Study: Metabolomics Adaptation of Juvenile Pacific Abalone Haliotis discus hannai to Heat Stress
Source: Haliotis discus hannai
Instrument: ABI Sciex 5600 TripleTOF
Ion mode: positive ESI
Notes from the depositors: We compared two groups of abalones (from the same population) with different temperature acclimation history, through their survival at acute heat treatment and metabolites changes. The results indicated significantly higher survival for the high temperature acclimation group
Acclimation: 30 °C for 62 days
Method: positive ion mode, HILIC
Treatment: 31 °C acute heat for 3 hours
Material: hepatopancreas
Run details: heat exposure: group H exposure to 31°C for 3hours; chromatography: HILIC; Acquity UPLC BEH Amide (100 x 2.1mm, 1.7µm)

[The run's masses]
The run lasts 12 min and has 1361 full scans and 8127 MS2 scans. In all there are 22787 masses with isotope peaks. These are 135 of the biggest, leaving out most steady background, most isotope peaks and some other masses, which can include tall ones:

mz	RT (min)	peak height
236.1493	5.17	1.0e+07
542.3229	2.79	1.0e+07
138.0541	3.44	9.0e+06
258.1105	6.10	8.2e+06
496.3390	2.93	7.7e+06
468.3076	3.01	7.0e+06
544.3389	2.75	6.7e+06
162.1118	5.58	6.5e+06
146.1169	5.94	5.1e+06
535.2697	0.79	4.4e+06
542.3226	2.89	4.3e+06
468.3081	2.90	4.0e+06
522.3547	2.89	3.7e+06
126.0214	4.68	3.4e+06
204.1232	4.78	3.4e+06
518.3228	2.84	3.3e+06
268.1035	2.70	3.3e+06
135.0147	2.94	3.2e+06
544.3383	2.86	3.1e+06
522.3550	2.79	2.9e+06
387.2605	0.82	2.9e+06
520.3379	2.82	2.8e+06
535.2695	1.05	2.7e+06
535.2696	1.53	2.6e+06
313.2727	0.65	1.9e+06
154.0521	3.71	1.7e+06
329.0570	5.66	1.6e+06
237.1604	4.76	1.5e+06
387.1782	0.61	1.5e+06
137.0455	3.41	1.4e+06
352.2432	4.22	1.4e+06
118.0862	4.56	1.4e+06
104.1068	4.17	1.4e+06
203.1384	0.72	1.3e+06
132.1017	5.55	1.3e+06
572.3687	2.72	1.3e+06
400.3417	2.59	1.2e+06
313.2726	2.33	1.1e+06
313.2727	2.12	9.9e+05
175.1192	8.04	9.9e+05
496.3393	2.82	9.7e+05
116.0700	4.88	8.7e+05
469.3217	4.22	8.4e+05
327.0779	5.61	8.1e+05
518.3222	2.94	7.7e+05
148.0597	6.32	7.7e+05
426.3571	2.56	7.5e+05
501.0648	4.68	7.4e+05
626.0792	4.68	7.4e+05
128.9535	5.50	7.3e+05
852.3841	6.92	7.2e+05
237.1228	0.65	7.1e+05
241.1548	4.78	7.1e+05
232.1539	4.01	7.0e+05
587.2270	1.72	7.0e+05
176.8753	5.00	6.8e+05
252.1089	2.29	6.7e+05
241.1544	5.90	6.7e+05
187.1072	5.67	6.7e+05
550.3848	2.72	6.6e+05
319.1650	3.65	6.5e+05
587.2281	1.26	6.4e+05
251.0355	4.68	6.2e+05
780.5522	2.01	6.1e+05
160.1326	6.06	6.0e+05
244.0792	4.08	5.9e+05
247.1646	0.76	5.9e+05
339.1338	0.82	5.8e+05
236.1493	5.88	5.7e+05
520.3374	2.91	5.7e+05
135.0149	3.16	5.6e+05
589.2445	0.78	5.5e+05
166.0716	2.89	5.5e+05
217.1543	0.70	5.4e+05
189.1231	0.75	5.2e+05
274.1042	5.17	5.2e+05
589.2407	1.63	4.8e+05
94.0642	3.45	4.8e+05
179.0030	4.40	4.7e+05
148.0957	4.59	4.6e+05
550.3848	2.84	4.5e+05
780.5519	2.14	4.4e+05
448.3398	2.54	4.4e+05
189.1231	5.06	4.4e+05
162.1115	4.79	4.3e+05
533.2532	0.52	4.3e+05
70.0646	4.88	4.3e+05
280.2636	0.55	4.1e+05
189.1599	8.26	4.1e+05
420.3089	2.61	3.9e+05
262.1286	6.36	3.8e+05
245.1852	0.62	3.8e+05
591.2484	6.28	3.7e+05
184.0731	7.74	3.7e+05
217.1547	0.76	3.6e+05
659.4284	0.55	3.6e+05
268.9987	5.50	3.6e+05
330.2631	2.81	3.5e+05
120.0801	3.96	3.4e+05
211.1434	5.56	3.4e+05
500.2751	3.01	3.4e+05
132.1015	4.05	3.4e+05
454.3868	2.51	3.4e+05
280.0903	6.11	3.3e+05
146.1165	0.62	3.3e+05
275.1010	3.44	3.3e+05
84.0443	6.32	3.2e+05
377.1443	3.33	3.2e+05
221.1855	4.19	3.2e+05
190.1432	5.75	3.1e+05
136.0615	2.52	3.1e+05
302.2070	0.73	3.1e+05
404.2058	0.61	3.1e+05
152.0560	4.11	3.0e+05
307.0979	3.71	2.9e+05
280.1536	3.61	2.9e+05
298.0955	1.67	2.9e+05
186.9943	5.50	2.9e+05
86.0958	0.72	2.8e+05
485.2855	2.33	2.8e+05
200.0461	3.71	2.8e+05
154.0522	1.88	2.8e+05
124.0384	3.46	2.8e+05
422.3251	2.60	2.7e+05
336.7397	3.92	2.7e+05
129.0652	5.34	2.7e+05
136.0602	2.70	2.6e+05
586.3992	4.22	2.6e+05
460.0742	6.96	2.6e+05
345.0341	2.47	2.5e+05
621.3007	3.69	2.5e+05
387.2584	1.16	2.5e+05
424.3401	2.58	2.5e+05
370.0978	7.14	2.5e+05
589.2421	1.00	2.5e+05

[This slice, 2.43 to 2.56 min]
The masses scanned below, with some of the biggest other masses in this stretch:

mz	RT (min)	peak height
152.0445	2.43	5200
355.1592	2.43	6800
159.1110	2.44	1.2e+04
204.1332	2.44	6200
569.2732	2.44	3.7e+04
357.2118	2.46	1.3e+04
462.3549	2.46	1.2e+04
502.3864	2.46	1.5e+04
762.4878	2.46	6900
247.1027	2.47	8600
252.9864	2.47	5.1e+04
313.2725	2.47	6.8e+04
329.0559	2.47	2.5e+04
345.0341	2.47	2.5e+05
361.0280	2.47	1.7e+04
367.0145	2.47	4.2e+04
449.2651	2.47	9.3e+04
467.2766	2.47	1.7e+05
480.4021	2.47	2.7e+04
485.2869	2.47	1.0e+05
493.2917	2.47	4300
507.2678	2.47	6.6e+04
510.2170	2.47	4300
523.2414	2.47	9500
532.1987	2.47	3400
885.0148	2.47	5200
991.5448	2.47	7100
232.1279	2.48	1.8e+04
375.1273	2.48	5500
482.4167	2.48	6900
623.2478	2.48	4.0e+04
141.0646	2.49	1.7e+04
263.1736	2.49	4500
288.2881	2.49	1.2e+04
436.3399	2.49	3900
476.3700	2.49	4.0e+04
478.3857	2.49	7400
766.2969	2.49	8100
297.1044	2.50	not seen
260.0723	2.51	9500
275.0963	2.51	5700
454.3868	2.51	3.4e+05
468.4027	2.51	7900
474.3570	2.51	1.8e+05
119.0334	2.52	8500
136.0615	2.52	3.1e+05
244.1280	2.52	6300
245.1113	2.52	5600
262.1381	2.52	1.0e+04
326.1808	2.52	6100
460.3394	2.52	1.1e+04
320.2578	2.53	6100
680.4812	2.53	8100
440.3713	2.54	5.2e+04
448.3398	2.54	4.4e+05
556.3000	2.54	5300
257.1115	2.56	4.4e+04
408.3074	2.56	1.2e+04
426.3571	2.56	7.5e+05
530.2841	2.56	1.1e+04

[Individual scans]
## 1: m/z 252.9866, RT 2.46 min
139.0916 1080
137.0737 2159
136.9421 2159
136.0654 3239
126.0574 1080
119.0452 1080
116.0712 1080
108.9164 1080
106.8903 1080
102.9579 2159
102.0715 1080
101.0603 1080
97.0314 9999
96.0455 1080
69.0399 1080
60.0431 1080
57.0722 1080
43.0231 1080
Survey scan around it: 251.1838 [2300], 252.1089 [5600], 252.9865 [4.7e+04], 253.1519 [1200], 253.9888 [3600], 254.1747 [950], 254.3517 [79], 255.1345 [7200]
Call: No annotation.

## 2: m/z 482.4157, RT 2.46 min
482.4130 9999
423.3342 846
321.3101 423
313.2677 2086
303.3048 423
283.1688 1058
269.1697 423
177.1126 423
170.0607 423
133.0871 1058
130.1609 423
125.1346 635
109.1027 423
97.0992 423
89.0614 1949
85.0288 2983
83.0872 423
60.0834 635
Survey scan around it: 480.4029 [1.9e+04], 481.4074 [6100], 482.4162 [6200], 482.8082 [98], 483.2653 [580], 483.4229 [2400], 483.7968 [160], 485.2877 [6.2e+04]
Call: Small ions: 130.1609 C8H20N+, 125.1346 C9H17+, 109.1027 C8H13+, 89.0614 C4H9O2+, 83.0872 C6H11+. Commonly read as 89.0614 (polyethylene glycol unit), though other structures fit.

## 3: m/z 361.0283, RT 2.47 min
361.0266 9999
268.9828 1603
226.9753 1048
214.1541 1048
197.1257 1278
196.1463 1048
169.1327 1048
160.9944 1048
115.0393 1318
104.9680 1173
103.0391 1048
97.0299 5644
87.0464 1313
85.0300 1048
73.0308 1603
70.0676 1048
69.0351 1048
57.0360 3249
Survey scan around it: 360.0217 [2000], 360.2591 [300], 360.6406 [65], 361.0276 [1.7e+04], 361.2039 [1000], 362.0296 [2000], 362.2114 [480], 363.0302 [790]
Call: Small ions: 103.0391 C4H7O3+, 85.0300 C4H5O2+, 69.0351 C4H5O+.

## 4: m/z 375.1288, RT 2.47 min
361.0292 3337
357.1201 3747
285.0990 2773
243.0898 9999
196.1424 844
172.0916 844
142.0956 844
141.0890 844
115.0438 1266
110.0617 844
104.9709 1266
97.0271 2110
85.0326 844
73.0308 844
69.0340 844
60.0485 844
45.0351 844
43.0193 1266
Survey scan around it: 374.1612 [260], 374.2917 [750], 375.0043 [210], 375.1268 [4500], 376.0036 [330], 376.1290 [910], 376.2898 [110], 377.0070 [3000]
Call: Losses from the precursor: H2O to 357.1201, C5H8O4 to 243.0898. Small ions: 45.0351 C2H5O+, 43.0193 C2H3O+.

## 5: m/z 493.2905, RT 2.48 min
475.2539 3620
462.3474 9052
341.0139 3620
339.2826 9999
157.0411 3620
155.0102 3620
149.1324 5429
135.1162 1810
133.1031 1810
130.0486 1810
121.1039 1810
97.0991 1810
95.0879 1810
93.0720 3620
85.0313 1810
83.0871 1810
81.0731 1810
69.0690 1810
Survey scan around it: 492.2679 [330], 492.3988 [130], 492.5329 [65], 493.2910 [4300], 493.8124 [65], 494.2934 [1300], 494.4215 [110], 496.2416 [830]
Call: Small ions: 133.1031 C10H13+, 93.0720 C7H9+, 83.0871 C6H11+, 69.0690 C5H9+.

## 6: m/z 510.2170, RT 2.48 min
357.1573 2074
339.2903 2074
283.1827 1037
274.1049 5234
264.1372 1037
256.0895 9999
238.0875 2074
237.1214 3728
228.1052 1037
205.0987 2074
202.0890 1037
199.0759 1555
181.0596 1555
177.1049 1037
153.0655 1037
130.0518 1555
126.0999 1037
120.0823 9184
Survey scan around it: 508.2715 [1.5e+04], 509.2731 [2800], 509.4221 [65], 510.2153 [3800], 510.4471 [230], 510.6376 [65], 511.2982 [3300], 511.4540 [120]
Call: Best ion formula, uncertain: C22H32N5O9+.
Assigned peaks:
- 283.1827 C18H23N2O+
- 274.1049 C10H16N3O6+
- 264.1372 C13H18N3O3+
- 238.0875 C15H12NO2+
- 237.1214 C7H17N4O5+
- 228.1052 C14H14NO2+
- 205.0987 C11H13N2O2+
- 202.0890 C12H12NO2+
- 199.0759 C13H11O2+
- 177.1049 C10H13N2O+
- 130.0518 C5H8NO3+
- 120.0823 C8H10N+

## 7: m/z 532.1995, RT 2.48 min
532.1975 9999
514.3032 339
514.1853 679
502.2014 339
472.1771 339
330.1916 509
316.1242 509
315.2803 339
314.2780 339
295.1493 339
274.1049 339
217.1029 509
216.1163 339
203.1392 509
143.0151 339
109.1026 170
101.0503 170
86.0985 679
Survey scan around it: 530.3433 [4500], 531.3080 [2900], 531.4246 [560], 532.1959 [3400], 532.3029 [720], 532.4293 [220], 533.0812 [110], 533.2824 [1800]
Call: Small ions: 109.1026 C8H13+, 86.0985 C5H12N+. Commonly read as 86.0985 (leucine or isoleucine immonium), though other structures fit.

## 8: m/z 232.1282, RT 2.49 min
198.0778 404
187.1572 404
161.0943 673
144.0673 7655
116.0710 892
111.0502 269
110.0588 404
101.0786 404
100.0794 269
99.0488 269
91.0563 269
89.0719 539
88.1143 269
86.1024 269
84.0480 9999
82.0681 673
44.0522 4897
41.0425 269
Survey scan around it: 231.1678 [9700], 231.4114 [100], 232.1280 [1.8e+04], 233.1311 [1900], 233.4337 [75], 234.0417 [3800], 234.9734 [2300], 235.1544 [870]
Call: Likely formula C9H17N3O4 ([M+H]+, ion C9H18N3O4+). Some main peaks are unassigned, so the spectrum may be mixed.

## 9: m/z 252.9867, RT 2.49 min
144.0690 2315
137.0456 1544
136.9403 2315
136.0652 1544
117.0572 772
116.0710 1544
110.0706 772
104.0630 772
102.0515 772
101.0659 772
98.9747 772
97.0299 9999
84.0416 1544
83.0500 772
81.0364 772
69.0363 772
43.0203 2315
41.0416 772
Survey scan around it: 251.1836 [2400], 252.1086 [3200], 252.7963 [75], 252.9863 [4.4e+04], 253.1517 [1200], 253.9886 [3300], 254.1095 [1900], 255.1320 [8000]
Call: Not annotated.

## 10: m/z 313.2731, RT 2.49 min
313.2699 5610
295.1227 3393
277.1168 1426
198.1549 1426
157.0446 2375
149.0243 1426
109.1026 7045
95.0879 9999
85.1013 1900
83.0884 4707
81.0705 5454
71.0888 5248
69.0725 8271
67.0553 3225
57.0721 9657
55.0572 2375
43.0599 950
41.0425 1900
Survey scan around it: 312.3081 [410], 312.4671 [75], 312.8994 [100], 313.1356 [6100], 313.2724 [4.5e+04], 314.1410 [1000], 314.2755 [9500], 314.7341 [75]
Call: Small ions: 109.1026 C8H13+, 85.1013 C6H13+, 81.0705 C6H9+, 67.0553 C5H7+.

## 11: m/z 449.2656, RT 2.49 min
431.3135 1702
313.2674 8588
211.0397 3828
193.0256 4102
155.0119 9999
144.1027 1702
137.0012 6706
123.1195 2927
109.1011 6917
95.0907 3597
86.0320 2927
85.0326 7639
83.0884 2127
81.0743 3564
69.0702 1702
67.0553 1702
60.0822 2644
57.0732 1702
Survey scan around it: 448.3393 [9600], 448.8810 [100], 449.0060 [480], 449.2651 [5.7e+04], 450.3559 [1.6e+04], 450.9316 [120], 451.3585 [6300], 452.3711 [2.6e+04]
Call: Small ions: 69.0702 C5H9+, 67.0553 C5H7+, 60.0822 C3H10N+.

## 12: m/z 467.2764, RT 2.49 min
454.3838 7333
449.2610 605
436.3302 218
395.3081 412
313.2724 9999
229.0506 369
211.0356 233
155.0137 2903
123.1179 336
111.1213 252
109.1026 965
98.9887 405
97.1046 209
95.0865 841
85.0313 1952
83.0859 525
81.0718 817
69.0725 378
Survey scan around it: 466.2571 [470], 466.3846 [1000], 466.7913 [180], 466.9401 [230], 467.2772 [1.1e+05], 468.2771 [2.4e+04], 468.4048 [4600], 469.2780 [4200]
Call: Small ions: 109.1026 C8H13+, 95.0865 C7H11+, 83.0859 C6H11+, 81.0718 C6H9+.

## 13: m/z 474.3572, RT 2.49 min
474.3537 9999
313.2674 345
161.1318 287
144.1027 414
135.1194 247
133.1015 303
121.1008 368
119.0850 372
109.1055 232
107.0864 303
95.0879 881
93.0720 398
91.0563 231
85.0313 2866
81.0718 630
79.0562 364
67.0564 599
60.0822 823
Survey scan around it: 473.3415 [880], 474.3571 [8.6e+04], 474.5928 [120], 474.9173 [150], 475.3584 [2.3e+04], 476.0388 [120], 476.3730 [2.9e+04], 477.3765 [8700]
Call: Small ions: 135.1194 C10H15+, 107.0864 C8H11+, 93.0720 C7H9+, 81.0718 C6H9+, 79.0562 C6H7+, 60.0822 C3H10N+.

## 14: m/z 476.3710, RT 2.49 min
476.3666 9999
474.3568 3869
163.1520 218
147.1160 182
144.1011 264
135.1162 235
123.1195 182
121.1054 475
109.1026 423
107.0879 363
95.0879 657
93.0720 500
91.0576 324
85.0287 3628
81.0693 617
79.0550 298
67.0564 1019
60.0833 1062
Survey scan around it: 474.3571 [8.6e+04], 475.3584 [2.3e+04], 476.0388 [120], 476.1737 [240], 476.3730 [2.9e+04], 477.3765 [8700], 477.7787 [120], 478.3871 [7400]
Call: Small ions: 109.1026 C8H13+, 107.0879 C8H11+, 93.0720 C7H9+, 79.0550 C6H7+.

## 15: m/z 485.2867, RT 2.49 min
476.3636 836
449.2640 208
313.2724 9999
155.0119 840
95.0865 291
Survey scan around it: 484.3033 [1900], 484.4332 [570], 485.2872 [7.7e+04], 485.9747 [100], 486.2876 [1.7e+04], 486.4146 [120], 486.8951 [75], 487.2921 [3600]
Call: Ion formula C22H46O9P+; adduct and structure open. This ion alone may not settle the call.

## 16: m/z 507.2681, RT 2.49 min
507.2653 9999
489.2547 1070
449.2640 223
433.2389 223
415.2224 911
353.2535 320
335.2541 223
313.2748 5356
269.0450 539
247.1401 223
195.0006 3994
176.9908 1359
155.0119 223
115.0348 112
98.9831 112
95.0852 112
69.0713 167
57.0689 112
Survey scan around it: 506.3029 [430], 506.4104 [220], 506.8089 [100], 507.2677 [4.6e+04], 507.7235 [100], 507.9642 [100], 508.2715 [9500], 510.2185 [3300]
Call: Appears at about the same time as scan 15, and the two masses fit one molecule, C22H45O9P, as [M+H]+ there and [M+Na]+ here. From this scan alone: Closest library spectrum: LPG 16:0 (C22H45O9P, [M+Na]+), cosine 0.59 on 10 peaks; too weak to name it.

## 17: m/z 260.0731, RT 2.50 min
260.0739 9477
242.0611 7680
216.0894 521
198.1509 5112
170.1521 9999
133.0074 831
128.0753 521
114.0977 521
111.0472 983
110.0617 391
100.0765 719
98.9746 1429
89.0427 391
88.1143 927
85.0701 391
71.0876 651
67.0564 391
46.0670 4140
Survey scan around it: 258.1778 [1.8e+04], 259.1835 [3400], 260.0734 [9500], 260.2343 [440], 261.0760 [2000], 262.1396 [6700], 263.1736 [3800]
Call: Small ions: 71.0876 C5H11+, 46.0670 C2H8N+.

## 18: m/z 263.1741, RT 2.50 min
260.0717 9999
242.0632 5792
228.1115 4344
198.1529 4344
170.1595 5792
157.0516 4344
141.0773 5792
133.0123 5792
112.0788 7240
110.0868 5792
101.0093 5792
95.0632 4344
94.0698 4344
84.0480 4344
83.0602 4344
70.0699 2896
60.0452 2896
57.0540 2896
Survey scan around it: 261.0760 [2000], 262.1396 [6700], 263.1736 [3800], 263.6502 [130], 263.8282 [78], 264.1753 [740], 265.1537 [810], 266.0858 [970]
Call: Small ions: 60.0452 C2H6NO+.

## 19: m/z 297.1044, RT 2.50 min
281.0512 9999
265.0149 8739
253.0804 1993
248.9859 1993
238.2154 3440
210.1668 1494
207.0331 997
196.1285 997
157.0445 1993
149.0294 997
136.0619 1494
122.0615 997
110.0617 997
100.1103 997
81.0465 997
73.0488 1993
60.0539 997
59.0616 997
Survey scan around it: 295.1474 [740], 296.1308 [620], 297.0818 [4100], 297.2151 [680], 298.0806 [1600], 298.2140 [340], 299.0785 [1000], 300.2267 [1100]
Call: Small ions: 81.0465 C4H5N2+, 59.0616 C2H7N2+.

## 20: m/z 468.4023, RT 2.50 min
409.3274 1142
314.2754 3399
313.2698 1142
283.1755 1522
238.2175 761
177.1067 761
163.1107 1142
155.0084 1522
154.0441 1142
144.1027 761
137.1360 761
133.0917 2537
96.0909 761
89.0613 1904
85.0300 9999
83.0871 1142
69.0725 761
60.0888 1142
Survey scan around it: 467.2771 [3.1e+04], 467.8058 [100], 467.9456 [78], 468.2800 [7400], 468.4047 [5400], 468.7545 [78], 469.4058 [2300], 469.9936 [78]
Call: Small ions: 89.0613 C4H9O2+, 85.0300 C4H5O2+, 83.0871 C6H11+. Commonly read as 89.0613 (polyethylene glycol unit), though other structures fit. The spectrum may be mixed.

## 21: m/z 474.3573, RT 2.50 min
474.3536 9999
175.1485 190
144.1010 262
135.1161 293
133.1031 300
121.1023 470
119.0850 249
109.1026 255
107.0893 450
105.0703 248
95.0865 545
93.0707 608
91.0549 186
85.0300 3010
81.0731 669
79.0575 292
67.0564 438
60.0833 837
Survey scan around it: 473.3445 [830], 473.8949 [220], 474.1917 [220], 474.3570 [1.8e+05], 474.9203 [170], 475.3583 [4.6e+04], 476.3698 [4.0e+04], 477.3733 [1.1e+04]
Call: Formula only (level 4): C29H47NO4, [M+H]+.
Assigned peaks:
- 175.1485 C13H19+
- 133.1031 C10H13+
- 121.1023 C9H13+
- 119.0850 C9H11+
- 109.1026 C8H13+
- 105.0703 C8H9+
- 95.0865 C7H11+
- 93.0707 C7H9+
- 91.0549 C7H7+
- 85.0300 C4H5O2+

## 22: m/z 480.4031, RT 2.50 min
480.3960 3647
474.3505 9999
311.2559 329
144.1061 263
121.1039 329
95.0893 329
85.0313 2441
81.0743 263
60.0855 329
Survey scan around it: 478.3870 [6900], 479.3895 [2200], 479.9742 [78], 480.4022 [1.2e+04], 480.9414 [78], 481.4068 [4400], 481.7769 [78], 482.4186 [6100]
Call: Best ion formula, uncertain: C29H54NO4+. Some main peaks are unassigned, so the spectrum may be mixed.

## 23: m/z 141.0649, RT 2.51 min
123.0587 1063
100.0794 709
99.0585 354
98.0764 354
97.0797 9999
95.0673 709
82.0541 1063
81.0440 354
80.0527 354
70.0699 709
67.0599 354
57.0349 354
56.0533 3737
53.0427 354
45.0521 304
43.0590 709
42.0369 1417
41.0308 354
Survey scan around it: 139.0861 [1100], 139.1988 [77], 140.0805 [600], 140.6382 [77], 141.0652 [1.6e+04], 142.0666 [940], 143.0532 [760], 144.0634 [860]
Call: Likely formula C6H8N2O2 ([M+H]+, ion C6H9N2O2+). Some main peaks are unassigned, so the spectrum may be mixed.

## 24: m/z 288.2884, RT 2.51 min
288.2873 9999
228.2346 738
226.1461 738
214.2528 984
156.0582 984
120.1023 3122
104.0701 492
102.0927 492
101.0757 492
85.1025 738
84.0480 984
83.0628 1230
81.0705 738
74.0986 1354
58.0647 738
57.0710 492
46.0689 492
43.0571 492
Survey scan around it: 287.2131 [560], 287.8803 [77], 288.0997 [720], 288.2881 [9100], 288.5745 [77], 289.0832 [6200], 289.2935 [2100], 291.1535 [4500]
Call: Small ions: 120.1023 C5H14NO2+, 104.0701 C4H10NO2+, 85.1025 C6H13+, 58.0647 C3H8N+, 57.0710 C4H9+.

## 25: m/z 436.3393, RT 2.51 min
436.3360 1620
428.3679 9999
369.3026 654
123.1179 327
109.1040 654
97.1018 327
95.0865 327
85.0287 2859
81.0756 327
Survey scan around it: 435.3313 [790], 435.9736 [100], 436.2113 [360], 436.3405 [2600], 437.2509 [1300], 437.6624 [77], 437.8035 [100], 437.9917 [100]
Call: Ion formula C24H47NNaO4+; adduct and structure open. This ion alone may not settle the call. Some main peaks are unassigned, so the spectrum may be mixed.

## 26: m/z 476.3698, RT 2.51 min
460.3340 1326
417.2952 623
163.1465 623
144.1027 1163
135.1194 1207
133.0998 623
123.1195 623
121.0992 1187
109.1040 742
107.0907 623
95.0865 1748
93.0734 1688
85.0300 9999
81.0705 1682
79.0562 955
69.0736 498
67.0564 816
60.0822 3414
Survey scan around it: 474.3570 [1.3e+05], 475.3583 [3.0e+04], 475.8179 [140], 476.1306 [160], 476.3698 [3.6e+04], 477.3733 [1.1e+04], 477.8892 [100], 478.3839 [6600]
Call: Small ions: 135.1194 C10H15+, 95.0865 C7H11+, 85.0300 C4H5O2+, 79.0562 C6H7+, 60.0822 C3H10N+. Commonly read as 85.0300 (the acylcarnitine marker), though other structures fit.

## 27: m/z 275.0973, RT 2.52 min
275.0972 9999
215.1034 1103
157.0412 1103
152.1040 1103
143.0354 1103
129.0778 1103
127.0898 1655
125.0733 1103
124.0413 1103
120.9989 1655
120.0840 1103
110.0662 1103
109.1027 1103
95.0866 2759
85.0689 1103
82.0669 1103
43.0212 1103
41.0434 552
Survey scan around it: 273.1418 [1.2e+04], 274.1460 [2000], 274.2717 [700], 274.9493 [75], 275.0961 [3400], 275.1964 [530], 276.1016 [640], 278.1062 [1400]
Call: Small ions: 109.1027 C8H13+, 95.0866 C7H11+, 82.0669 C5H8N+.

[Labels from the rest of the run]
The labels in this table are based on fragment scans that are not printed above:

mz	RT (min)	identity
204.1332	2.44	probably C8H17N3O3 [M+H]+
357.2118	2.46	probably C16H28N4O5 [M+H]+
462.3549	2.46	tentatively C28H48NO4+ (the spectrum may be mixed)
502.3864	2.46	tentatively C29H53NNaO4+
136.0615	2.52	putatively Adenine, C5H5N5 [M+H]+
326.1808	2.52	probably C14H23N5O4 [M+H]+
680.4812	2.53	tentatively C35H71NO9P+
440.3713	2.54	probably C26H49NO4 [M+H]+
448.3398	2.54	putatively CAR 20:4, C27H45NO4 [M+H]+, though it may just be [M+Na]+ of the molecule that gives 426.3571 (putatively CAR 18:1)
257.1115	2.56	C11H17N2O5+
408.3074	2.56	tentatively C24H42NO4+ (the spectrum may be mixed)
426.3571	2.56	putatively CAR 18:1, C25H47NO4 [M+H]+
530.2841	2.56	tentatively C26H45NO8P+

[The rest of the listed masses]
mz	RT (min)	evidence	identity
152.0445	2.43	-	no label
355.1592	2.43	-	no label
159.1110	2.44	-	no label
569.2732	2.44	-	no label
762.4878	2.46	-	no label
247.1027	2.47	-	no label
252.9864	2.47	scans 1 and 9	no label
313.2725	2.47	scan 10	no label
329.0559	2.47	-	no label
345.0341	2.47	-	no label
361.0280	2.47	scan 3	no label
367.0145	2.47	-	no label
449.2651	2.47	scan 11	no label
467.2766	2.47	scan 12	no label
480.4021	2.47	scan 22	tentatively C29H54NO4+ (the spectrum may be mixed)
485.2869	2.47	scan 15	probably C22H46O9P+, which with 507.2678, 523.2414 and 991.5448 fits [M+H]+ of C22H45O9P
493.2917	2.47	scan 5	no label
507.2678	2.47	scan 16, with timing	probably [M+Na]+ of the molecule that gives 485.2869 (C22H45O9P)
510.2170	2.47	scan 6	tentatively C22H32N5O9+
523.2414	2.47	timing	probably [M+K]+ of the molecule that gives 485.2869 (C22H45O9P)
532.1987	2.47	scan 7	no label
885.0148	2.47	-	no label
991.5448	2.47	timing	probably [2M+Na]+ of the molecule that gives 485.2869 (C22H45O9P)
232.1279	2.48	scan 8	probably C9H17N3O4 [M+H]+ (the spectrum may be mixed)
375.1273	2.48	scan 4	no label
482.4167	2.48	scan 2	no label
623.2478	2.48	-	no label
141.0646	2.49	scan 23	probably C6H8N2O2 [M+H]+ (the spectrum may be mixed)
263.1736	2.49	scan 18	no label
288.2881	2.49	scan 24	no label
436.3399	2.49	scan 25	probably C24H47NNaO4+ (the spectrum may be mixed)
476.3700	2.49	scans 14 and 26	no label
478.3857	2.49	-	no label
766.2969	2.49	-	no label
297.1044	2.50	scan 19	no label
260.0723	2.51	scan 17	no label
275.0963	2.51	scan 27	no label
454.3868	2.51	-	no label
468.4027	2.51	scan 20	no label
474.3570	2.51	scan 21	probably C29H47NO4 [M+H]+
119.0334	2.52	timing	probably [M+H-NH3]+ of the molecule that gives 136.0615 (putatively Adenine)
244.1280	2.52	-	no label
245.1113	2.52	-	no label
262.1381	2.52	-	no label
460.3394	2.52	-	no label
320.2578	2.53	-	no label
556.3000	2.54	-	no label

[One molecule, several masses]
- At 2.47 min, 4 masses probably come from one molecule, C22H45O9P: 485.2869 [M+H]+, 507.2678 [M+Na]+, 523.2414 [M+K]+ and 991.5448 [2M+Na]+.
- At 2.52 min, 2 masses probably come from one molecule, putatively Adenine (C5H5N5): 136.0615 [M+H]+ and 119.0334 [M+H-NH3]+.